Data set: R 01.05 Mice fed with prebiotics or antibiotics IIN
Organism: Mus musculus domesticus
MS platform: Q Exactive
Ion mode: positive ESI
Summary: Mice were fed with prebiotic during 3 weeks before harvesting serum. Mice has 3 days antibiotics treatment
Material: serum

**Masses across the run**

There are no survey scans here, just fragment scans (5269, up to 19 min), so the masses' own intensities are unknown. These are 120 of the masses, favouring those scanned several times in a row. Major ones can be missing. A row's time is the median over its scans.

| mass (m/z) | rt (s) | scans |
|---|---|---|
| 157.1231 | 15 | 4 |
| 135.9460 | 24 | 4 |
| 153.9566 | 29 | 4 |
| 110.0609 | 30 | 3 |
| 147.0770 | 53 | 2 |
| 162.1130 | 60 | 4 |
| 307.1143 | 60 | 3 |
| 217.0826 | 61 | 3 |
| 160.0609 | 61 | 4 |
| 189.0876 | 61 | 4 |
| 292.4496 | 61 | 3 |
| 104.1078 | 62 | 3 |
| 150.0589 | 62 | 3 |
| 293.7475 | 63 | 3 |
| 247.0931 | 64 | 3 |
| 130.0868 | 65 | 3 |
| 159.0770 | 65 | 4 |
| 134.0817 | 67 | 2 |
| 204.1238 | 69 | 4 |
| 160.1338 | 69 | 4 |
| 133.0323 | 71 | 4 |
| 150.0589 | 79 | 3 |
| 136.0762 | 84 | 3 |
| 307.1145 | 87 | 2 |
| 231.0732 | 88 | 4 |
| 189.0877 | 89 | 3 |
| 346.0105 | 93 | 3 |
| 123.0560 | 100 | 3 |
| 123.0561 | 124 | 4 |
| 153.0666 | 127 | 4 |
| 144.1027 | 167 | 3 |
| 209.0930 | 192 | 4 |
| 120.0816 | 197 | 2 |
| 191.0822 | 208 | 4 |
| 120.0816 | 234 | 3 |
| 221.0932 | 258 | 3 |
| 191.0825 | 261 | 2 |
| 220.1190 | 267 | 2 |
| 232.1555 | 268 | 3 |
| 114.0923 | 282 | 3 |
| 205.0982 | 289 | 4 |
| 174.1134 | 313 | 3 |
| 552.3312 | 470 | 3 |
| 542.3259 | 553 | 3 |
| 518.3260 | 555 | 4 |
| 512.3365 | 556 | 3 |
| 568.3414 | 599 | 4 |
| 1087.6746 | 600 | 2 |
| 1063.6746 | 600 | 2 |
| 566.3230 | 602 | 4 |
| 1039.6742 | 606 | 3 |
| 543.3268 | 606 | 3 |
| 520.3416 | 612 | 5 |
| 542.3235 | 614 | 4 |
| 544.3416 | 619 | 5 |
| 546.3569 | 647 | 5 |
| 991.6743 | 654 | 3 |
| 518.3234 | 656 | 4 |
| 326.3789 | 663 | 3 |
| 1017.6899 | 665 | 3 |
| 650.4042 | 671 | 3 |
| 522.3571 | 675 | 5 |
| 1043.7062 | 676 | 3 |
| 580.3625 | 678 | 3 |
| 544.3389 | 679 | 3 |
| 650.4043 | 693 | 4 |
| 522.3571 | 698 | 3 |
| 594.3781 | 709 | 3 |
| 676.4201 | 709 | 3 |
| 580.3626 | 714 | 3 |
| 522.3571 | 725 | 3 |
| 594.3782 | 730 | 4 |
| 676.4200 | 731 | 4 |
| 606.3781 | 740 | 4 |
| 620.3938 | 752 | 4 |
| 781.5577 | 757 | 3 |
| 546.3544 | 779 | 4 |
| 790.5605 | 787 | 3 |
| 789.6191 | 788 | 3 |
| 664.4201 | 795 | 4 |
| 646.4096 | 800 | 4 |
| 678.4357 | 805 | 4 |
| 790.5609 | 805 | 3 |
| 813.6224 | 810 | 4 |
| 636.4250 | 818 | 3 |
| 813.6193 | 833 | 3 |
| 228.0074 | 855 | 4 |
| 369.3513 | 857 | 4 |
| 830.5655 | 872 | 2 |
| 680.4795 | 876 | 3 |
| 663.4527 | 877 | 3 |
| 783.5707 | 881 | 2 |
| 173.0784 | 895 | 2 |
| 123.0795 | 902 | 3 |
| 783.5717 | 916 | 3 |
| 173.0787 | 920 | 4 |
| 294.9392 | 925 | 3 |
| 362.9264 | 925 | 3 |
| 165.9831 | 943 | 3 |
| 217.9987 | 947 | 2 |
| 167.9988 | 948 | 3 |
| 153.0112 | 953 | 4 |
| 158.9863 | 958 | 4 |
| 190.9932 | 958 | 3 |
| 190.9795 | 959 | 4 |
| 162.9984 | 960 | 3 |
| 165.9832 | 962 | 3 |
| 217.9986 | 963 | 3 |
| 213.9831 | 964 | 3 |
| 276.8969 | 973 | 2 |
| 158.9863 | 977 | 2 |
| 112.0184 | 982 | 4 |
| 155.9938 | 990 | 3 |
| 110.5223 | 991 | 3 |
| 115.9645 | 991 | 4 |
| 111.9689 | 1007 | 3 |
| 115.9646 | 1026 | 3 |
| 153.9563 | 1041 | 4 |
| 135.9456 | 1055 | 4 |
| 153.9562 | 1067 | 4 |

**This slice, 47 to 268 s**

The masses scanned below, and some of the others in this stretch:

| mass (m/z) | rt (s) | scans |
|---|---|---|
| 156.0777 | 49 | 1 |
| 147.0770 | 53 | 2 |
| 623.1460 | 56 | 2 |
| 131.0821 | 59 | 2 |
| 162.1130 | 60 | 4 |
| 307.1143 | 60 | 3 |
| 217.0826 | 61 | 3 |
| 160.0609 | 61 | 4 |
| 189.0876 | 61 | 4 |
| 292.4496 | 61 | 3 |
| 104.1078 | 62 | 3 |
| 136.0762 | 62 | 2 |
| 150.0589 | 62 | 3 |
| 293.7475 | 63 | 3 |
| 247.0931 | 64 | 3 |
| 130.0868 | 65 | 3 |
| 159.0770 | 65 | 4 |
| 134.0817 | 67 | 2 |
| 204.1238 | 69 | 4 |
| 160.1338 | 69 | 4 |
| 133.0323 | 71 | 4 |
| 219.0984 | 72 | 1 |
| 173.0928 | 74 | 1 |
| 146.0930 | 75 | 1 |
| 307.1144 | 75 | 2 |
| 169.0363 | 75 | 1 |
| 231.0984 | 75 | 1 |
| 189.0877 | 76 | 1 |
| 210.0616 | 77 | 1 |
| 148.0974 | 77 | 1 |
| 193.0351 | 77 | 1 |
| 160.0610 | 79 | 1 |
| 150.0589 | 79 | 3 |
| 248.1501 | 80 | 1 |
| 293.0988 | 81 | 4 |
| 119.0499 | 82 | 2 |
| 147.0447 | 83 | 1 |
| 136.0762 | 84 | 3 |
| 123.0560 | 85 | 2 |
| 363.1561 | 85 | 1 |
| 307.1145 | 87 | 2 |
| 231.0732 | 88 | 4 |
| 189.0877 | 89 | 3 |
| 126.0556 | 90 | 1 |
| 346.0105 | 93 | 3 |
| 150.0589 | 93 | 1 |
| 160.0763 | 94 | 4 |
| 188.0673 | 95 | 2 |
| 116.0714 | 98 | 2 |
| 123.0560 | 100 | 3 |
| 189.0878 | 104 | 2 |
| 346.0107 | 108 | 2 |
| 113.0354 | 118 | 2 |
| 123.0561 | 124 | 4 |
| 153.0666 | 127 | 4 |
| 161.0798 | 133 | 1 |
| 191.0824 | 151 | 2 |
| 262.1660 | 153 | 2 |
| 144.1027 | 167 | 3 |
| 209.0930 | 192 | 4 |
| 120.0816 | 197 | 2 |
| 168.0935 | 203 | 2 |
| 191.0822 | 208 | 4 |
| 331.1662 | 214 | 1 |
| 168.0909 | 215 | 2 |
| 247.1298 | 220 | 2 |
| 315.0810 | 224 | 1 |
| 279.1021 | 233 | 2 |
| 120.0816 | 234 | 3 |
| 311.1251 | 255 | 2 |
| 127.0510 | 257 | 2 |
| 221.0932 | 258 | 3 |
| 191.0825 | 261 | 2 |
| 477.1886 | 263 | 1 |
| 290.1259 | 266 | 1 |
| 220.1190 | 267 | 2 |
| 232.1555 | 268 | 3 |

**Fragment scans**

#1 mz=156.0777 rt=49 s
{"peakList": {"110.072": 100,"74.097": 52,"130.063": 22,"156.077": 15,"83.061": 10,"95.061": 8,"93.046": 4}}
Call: Likely histidine, NC(Cc1c[nH]cn1)C(=O)O (C6H9N3O2, [M+H]+). Confidence 0.89. Likely class: Carboxylic acids and derivatives.
Fragment ions:
  156.077 = precursor
  110.072 = C5H8N3+ histidine immonium
  95.061 = C5H7N2+ (CH3NO2 lost)
  93.046 = C5H5N2+ (CH5NO2 lost)
  83.061 = C4H7N2+ (C2H3NO2 lost)
Chance of each structure for C6H9N3O2 [M+H]+:
  histidine, NC(Cc1c[nH]cn1)C(=O)O, p=89%
  something else, p=11%

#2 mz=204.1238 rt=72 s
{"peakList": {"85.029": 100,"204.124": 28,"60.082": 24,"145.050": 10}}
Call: Ion formula C9H18NO4+; adduct and structure open. Confidence 1.00. Likely class: Carboxylic acids and derivatives.
Fragment ions:
  204.124 = precursor
  145.050 = C6H9O4+ (C3H9N lost)
  85.029 = C4H5O2+ (C5H13NO2 lost)
  60.082 = C3H10N+ (C6H8O4 lost)

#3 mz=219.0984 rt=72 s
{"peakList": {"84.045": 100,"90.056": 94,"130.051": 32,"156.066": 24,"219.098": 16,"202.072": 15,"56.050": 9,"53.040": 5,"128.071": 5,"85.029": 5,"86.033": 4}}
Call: Gamma-Glutamylalanine, C8H14N2O5, [M+H]+, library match (level 2). SMILES CC(NC(=O)CCC(N)C(=O)O)C(=O)O. Belongs to Organic acids and derivatives > Carboxylic acids and derivatives.
Fragment ions:
  219.098 = precursor
  202.072 = C8H12NO5+ (NH3 lost)
  156.066 = C7H10NO3+ (CH5NO2 lost)
  130.051 = C5H8NO3+ (C3H7NO2 lost)
  128.071 = C6H10NO2+ (C2H5NO3 lost)
  90.056 = C3H8NO2+ (C5H7NO3 lost)
  85.029 = C4H5O2+ (C4H10N2O3 lost)
  84.045 = C4H6NO+ (C4H9NO4 lost)
  56.050 = C3H6N+ (C5H9NO5 lost)

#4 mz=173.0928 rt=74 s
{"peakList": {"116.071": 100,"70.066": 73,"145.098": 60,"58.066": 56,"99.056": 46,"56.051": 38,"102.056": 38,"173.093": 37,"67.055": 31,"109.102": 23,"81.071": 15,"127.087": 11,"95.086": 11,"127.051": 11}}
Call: Ion formula C7H13N2O3+; adduct and structure open. Confidence 0.99. Likely class: Carboxylic acids and derivatives.
Fragment ions:
  173.093 = precursor
  145.098 = C6H13N2O2+ (CO lost)
  127.087 = C6H11N2O+ (CH2O2 lost)
  127.051 = C5H7N2O2+ (C2H6O lost)
  116.071 = C5H10NO2+ (C2H3NO lost)
  102.056 = C4H8NO2+ (C3H5NO lost)
  99.056 = C4H7N2O+ (C3H6O2 lost)
  81.071 = C6H9+ (CH4N2O3 lost)
  70.066 = C4H8N+ (C3H5NO3 lost)
  67.055 = C5H7+ (C2H6N2O3 lost)
  58.066 = C3H8N+ (C4H5NO3 lost)
  56.051 = C3H6N+ (C4H7NO3 lost)
Chance of each structure for C7H12N2O3 [M+H]+:
  2-(3-oxopiperazin-1-yl)propanoic acid, CC(C(=O)O)N1CCNC(=O)C1, p=7%
  Glycyl-L-proline, NCC(=O)N1CCCC1C(=O)O, p=3%
  something else, p=90%

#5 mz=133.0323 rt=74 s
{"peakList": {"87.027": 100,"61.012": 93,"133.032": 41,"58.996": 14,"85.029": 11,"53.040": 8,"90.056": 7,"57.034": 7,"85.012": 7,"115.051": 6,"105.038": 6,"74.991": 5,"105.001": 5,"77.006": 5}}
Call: C5H9O2S+; most likely C5H8O2S as [M+H]+. No structure assigned. Confidence 0.93. Likely class: Lactones.
Fragment ions:
  133.032 = precursor
  105.038 = C4H9OS+ (CO lost)
  105.001 = C3H5O2S+ (C2H4 lost)
  87.027 = C4H7S+ (CH2O2 lost)
  85.029 = C4H5O2+ (CH4S lost)
  85.012 = C4H5S+ (CH4O2 lost)
  77.006 = C2H5OS+ (C3H4O lost)
  74.991 = C2H3OS+ (C3H6O lost)
  61.012 = C2H5S+ (C3H4O2 lost)
  58.996 = C2H3S+ (C3H6O2 lost)
  57.034 = C3H5O+ (C2H4OS lost)
  53.040 = C4H5+ (CH4O2S lost)
Chance of each structure for C5H8O2S [M+H]+:
  3-methylsulfanyloxolan-2-one, CSC1CCOC1=O, p=42%
  something else, p=58%

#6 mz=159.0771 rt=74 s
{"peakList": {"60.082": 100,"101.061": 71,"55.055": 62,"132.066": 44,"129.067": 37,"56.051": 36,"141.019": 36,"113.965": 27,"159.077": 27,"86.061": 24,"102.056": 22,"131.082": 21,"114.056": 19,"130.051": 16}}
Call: Ion formula C6H11N2O3+; adduct and structure open. Confidence 0.92.
Fragment ions:
  159.077 = precursor
  132.066 = C5H10NO3+ (HCN lost)
  131.082 = C5H11N2O2+ (CO lost)
  130.051 = C5H8NO3+ (CH3N lost)
  129.067 = C5H9N2O2+ (CH2O lost)
  114.056 = C5H8NO2+ (CH3NO lost)
  102.056 = C4H8NO2+ (C2H3NO lost)
  101.061 = C5H9O2+ (CH2N2O lost)
  86.061 = C4H8NO+ (C2H3NO2 lost)
  60.082 = C3H10N+ (C3HNO3 lost)
  56.051 = C3H6N+ (C3H5NO3 lost)
  55.055 = C4H7+ (C2H4N2O3 lost)

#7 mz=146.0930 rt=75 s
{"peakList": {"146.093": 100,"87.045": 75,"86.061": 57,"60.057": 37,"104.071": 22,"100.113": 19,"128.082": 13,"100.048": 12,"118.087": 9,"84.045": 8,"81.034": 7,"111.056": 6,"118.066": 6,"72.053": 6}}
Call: Formula C5H11N3O2, ion [M+H]+. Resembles 4-guanidinobutanoic acid (N=C(N)NCCCC(=O)O) but not peak for peak; possibly an isomer. Class: Carboxylic acids and derivatives.
Fragment ions:
  146.093 = precursor
  128.082 = C5H10N3O+ (H2O lost)
  111.056 = C5H7N2O+ (H2O + NH3 lost)
  104.071 = C4H10NO2+ (CH2N2 lost)
  87.045 = C4H7O2+ (CH5N3 lost)
  86.061 = C4H8NO+ (CH4N2O lost)

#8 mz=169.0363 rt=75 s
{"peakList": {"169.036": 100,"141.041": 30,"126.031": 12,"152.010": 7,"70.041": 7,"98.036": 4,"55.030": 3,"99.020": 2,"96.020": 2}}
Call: Neutral formula C5H4N4O3 ([M+H]+); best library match Uric acid, SMILES [nH]1c(=O)[nH]c2[nH]c(=O)[nH]c(=O)c12. Belongs to Imidazopyrimidines.
Fragment ions:
  169.036 = precursor
  141.041 = C4H5N4O2+ (CO lost)
  126.031 = C4H4N3O2+ (HNCO lost)
  99.020 = C3H3N2O2+ (C2H2N2O lost)
  98.036 = C3H4N3O+ (C2HNO2 lost)
  96.020 = C3H2N3O+ (C2H3NO2 lost)
  55.030 = C2H3N2+ (C3H2N2O3 lost)

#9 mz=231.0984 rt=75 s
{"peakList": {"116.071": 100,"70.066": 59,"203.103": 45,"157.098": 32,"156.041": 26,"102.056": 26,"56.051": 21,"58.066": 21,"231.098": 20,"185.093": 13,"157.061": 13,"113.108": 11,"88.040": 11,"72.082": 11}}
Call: C9H15N2O5+; most likely C9H14N2O5 as [M+H]+. No structure assigned. Confidence 0.83. Likely class: Carboxylic acids and derivatives.
Fragment ions:
  231.098 = precursor
  203.103 = C8H15N2O4+ (CO lost)
  185.093 = C8H13N2O3+ (CH2O2 lost)
  157.098 = C7H13N2O2+ (C2H2O3 lost)
  157.061 = C6H9N2O3+ (C3H6O2 lost)
  116.071 = C5H10NO2+ (C4H5NO3 lost)
  113.108 = C6H13N2+ (C3H2O5 lost)
  102.056 = C4H8NO2+ (C5H7NO3 lost)
  88.040 = C3H6NO2+ (C6H9NO3 lost)
  72.082 = C4H10N+ (C5H5NO5 lost)
  70.066 = C4H8N+ (C5H7NO5 lost)
  58.066 = C3H8N+ (C6H7NO5 lost)
  56.051 = C3H6N+ (C6H9NO5 lost)

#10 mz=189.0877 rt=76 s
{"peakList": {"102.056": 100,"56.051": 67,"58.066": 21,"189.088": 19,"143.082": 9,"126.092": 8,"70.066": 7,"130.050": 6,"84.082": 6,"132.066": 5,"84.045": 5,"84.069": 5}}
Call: Ion formula C7H13N2O4+; adduct and structure open. Confidence 1.00. Likely class: Carboxylic acids and derivatives. Possibly formed in the source.
Fragment ions:
  189.088 = precursor
  143.082 = C6H11N2O2+ (CH2O2 lost)
  132.066 = C5H10NO3+ (C2H3NO lost)
  130.050 = C5H8NO3+ (C2H5NO lost)
  102.056 = C4H8NO2+ (C3H5NO2 lost)
  84.082 = C5H10N+ (C2H3NO4 lost)
  84.045 = C4H6NO+ (C3H7NO3 lost)
  70.066 = C4H8N+ (C3H5NO4 lost)
  58.066 = C3H8N+ (C4H5NO4 lost)
  56.051 = C3H6N+ (C4H7NO4 lost)

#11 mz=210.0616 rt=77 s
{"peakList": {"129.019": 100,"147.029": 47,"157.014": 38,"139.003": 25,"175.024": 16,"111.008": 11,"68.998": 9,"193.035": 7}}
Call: Citric acid, C6H8O7, [M+NH4]+, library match (level 2). SMILES O=C(O)CC(O)(CC(=O)O)C(=O)O. (Organic acids and derivatives > Carboxylic acids and derivatives).
Fragment ions:
  193.035 = C6H9O7+ (NH3 lost)
  175.024 = C6H7O6+ (H2O + NH3 lost)
  157.014 = C6H5O5+ (2 H2O + NH3 lost)
  147.029 = C5H7O5+ (CH5NO2 lost)
  129.019 = C5H5O4+
  111.008 = C5H3O3+
  68.998 = C3HO2+

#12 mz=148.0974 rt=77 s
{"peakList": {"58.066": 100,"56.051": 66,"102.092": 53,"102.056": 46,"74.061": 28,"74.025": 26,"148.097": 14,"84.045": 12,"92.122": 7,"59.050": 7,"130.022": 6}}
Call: Ion formula C6H14NO3+; adduct and structure open. Confidence 1.00. Likely class: Carboxylic acids and derivatives.
Fragment ions:
  148.097 = precursor
  102.092 = C5H12NO+ (CH2O2 lost)
  102.056 = C4H8NO2+ (C2H6O lost)
  84.045 = C4H6NO+
  74.061 = C3H8NO+ (C3H6O2 lost)
  74.025 = C2H4NO2+ (C4H10O lost)
  59.050 = C3H7O+ (C3H7NO2 lost)
  58.066 = C3H8N+ (C3H6O3 lost)
  56.051 = C3H6N+ (C3H8O3 lost)

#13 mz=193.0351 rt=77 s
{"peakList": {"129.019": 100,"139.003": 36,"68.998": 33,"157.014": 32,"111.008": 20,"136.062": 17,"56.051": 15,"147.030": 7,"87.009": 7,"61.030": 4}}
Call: Comes out with scan 11, and together they fit one molecule, C6H8O7, as [M+NH4]+ there and [M+H]+ here. Citric acid, C6H8O7, [M+H]+, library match (level 2). SMILES O=C(O)CC(O)(CC(=O)O)C(=O)O. Belongs to Carboxylic acids and derivatives.
Fragment ions:
  157.014 = C6H5O5+ (2 H2O lost)
  147.030 = C5H7O5+ (CH2O2 lost)
  129.019 = C5H5O4+ (CH2O2 + H2O lost)
  111.008 = C5H3O3+
  87.009 = C3H3O3+ (C3H6O4 lost)
  68.998 = C3HO2+ (C3H8O5 lost)

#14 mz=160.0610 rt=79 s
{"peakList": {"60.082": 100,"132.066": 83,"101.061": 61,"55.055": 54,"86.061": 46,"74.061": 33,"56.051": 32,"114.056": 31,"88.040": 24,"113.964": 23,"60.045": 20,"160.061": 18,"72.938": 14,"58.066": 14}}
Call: Best ion formula, uncertain: C6H10NO4+. Possibly formed in the source. Confidence 0.85.
Fragment ions:
  160.061 = precursor
  132.066 = C5H10NO3+ (CO lost)
  114.056 = C5H8NO2+ (CH2O2 lost)
  101.061 = C5H9O2+ (CHNO2 lost)
  88.040 = C3H6NO2+ (C3H4O2 lost)
  86.061 = C4H8NO+ (C2H2O3 lost)
  74.061 = C3H8NO+ (C3H2O3 lost)
  60.082 = C3H10N+ (C3O4 lost)
  60.045 = C2H6NO+ (C4H4O3 lost)
  58.066 = C3H8N+ (C3H2O4 lost)
  56.051 = C3H6N+ (C3H4O4 lost)
  55.055 = C4H7+ (C2H3NO4 lost)

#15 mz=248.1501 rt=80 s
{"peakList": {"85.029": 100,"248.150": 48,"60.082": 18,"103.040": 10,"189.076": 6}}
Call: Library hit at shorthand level: CAR 4:0;O | C11H21NO5 | [M+H]+. The places of the oxygens and of any double bond are not determined. Belongs to acylcarnitine.
Fragment ions:
  248.150 = precursor
  103.040 = C4H7O3+ (C7H15NO2 lost)
  85.029 = C4H5O2+ (C7H17NO3 lost)
  60.082 = C3H10N+ (C8H12O5 lost)

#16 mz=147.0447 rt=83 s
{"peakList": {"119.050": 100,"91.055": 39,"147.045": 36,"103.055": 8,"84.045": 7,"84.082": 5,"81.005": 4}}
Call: Ion formula C9H7O2+; adduct and structure open. Possibly formed in the source. Confidence 1.00.
Fragment ions:
  147.045 = precursor
  119.050 = C8H7O+ (CO lost)
  103.055 = C8H7+ (CO2 lost)
  91.055 = C7H7+ (C2O2 lost)

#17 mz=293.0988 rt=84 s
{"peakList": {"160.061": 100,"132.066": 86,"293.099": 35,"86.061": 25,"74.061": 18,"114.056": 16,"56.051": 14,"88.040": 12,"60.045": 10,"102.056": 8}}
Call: Level 2: EDTA | C10H16N2O8 | [M+H]+ | O=C(O)CN(CCN(CC(=O)O)CC(=O)O)CC(=O)O. Compound class: Organic acids and derivatives > Carboxylic acids and derivatives.
Fragment ions:
  293.099 = precursor
  160.061 = C6H10NO4+ (C4H7NO4 lost)
  132.066 = C5H10NO3+ (C5H7NO5 lost)
  114.056 = C5H8NO2+ (C5H9NO6 lost)
  102.056 = C4H8NO2+ (C6H9NO6 lost)
  88.040 = C3H6NO2+
  86.061 = C4H8NO+
  74.061 = C3H8NO+
  60.045 = C2H6NO+
  56.051 = C3H6N+

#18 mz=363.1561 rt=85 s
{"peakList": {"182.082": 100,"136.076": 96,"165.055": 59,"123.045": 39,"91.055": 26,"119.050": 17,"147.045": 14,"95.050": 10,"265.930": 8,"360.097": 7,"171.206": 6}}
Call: Ion formula C18H23N2O6+; adduct and structure open. Confidence 1.00. Likely class: Carboxylic acids and derivatives.
Fragment ions:
  182.082 = C9H12NO3+ (C9H11NO3 lost)
  165.055 = C9H9O3+ (C9H14N2O3 lost)
  147.045 = C9H7O2+
  136.076 = C8H10NO+
  123.045 = C7H7O2+
  119.050 = C8H7O+
  95.050 = C6H7O+
  91.055 = C7H7+

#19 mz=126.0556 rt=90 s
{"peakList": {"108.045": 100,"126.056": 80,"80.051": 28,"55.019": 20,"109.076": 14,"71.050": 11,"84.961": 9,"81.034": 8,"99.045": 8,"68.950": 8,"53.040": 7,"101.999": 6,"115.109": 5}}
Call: C6H8NO2+; most likely C6H7NO2 as [M+H]+. No structure assigned. Confidence 0.95.
Fragment ions:
  126.056 = precursor
  108.045 = C6H6NO+ (H2O lost)
  99.045 = C5H7O2+ (HCN lost)
  81.034 = C5H5O+ (CH3NO lost)
  80.051 = C5H6N+ (CH2O2 lost)
  71.050 = C4H7O+ (C2HNO lost)
  55.019 = C3H3O+ (C3H5NO lost)
  53.040 = C4H5+ (C2H3NO2 lost)
Chance of each structure for C6H7NO2 [M+H]+:
  4-Aminocatechol, Nc1ccc(O)c(O)c1, p=18%
  4-aminobenzene-1,3-diol, Nc1ccc(O)cc1O, p=9%
  3-iminocyclohexane-1,2-dione, N=C1CCCC(=O)C1=O, p=5%
  2-aminobenzene-1,3-diol, Nc1c(O)cccc1O, p=5%
  aminohydroquinone, Nc1cc(O)ccc1O, p=4%
  something else, p=59%

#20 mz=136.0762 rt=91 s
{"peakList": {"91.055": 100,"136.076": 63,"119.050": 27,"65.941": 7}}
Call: Ion formula C8H10NO+; adduct and structure open. Possibly formed in the source. Confidence 0.99.
Fragment ions:
  136.076 = precursor
  119.050 = C8H7O+ (NH3 lost)
  91.055 = C7H7+ (CH3NO lost)

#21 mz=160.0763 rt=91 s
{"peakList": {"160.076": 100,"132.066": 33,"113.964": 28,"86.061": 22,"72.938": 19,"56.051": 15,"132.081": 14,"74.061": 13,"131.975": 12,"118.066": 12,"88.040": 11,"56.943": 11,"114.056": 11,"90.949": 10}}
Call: Best ion formula, uncertain: C10H10NO+. A better scan would help confirm this.

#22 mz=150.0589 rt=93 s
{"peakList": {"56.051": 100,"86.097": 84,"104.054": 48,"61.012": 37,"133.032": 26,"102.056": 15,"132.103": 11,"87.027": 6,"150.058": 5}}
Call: Tentative: Methionine (C5H11NO2S, [M+H]+), CSCCC(N)C(=O)O, or a close isomer. (Organic acids and derivatives / Carboxylic acids and derivatives).
Fragment ions:
  133.032 = C5H9O2S+ (NH3 lost)
  104.054 = C4H10NS+ (CH2O2 lost)
  102.056 = C4H8NO2+ (CH4S lost)
  87.027 = C4H7S+ (CH5NO2 lost)
  61.012 = C2H5S+ (C3H7NO2 lost)
  56.051 = C3H6N+ (C2H6O2S lost)

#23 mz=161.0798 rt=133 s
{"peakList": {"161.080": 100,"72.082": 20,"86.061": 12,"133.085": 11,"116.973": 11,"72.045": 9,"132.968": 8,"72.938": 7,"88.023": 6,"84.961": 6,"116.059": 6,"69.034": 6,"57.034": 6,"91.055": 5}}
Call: Neutral losses: CO to 133.085, CH3NO to 116.059. Fragments with one fitting formula: 86.061 C4H8NO+.

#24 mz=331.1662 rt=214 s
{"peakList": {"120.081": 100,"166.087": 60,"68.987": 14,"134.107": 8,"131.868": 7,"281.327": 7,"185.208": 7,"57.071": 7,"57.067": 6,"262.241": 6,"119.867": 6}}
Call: Possibly a dimer of the ion at 166.087. Fragments with one fitting formula: 120.081 C8H10N+, 57.071 C4H9+. Often a marker: 120.081 (phenylalanine immonium); isomers are possible. Formula candidates: C18H23N2O4+, score 0.49.

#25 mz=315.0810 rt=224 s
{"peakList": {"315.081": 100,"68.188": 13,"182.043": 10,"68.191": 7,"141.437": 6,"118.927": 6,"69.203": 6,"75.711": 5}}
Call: Ion formula C10H16N2NaO8+; adduct and structure open. This ion alone may not settle the call.

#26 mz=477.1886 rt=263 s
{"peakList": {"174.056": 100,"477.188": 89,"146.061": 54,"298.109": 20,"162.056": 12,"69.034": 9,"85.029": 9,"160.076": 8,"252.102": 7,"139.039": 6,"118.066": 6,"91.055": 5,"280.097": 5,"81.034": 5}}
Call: Formula candidates: C23H29N2O9+, score 0.76; C24H33N2O4S2+, score 0.20. The first would be C23H28N2O9 as [M+H]+. Under C23H29N2O9+: assigned ions: 298.109 C17H16NO4+, 174.056 C10H8NO2+, 162.056 C9H8NO2+, 160.076 C10H10NO+, 146.061 C9H8NO+, 139.039 C7H7O3+, 118.066 C8H8N+, 91.055 C7H7+, 85.029 C4H5O2+, 81.034 C5H5O+, 69.034 C4H5O+.

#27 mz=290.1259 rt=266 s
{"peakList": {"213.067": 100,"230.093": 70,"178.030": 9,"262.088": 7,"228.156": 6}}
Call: C13H16N5O3+; most likely C13H15N5O3 as [M+H]+. No structure assigned. Confidence 0.72.

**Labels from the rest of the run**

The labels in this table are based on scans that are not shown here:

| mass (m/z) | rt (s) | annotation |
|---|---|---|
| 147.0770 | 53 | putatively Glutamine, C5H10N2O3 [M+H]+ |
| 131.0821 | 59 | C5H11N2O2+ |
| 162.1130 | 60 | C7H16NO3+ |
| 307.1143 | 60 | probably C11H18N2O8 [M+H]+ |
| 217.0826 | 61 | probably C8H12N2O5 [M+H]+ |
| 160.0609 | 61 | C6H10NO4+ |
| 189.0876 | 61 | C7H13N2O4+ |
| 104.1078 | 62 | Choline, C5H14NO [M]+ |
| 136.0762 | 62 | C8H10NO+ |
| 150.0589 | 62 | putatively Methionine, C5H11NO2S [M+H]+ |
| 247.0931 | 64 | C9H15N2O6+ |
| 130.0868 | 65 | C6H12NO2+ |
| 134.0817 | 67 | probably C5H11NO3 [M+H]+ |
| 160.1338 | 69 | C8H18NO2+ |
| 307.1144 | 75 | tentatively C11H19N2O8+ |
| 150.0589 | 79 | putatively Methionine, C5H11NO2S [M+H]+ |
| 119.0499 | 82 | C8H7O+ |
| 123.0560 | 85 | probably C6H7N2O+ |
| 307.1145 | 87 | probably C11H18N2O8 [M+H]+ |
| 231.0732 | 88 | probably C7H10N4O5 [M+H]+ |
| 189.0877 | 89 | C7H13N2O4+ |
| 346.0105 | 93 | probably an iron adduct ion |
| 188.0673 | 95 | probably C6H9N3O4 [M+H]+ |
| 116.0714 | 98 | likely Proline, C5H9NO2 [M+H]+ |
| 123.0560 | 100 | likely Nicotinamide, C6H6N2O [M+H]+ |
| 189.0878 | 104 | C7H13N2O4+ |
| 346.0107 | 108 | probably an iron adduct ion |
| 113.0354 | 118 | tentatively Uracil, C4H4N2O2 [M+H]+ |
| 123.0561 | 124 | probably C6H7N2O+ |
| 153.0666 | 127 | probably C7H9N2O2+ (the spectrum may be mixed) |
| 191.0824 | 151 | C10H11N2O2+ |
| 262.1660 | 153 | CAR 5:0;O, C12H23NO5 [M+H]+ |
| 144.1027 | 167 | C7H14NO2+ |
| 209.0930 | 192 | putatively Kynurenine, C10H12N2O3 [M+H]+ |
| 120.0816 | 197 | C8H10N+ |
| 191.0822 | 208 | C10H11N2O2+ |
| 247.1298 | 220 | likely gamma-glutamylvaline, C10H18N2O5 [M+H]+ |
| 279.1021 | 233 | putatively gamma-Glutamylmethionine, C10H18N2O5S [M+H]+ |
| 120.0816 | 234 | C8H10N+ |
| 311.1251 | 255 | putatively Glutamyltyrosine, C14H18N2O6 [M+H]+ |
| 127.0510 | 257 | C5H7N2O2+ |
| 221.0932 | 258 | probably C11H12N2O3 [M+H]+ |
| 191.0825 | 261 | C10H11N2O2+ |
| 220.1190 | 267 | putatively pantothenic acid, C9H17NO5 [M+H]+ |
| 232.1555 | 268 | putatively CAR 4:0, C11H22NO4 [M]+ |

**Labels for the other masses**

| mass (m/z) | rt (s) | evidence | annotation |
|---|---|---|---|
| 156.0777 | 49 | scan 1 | likely histidine, C6H9N3O2 [M+H]+ |
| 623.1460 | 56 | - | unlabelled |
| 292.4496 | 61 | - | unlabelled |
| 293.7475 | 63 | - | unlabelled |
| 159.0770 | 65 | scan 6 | C6H11N2O3+ |
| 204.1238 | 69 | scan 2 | C9H18NO4+ |
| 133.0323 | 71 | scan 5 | probably C5H8O2S [M+H]+ |
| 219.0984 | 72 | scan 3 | putatively Gamma-Glutamylalanine, C8H14N2O5 [M+H]+ |
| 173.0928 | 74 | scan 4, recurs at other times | C7H13N2O3+ (perhaps background, or a peak's tail) |
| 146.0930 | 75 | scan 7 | tentatively 4-guanidinobutanoic acid or an isomer, C5H11N3O2 [M+H]+ |
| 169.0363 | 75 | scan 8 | putatively Uric acid, C5H4N4O3 [M+H]+ |
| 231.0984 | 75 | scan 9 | probably C9H14N2O5 [M+H]+ |
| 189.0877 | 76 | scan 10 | C7H13N2O4+ |
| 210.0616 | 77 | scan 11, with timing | probably [M+NH4]+ of the molecule that gives 193.0351 (putatively Citric acid) |
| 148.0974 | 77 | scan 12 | C6H14NO3+ |
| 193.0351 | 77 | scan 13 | putatively Citric acid, C6H8O7 [M+H]+ |
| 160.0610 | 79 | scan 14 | tentatively C6H10NO4+ |
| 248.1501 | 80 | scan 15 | putatively CAR 4:0;O, C11H21NO5 [M+H]+ |
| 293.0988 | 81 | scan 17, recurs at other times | putatively EDTA, C10H16N2O8 [M+H]+, usually a lab contaminant (perhaps background, or a peak's tail) |
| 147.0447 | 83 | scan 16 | C9H7O2+ |
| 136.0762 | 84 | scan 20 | C8H10NO+ |
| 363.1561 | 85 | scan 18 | C18H23N2O6+ |
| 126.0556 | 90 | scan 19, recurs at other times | probably C6H7NO2 [M+H]+ (perhaps background, or a peak's tail) |
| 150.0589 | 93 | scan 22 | tentatively Methionine or an isomer, C5H11NO2S [M+H]+ |
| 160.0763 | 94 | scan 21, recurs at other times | tentatively C10H10NO+ (perhaps background, or a peak's tail) |
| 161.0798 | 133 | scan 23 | unlabelled |
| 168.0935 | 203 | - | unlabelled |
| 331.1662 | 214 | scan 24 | unlabelled |
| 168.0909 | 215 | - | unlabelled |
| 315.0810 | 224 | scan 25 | probably C10H16N2NaO8+ |
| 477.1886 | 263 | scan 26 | unlabelled |
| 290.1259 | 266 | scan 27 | probably C13H15N5O3 [M+H]+ |

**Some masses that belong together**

- At 77 s, 2 masses probably come from one molecule, putatively Citric acid (C6H8O7): 193.0351 [M+H]+ and 210.0616 [M+NH4]+.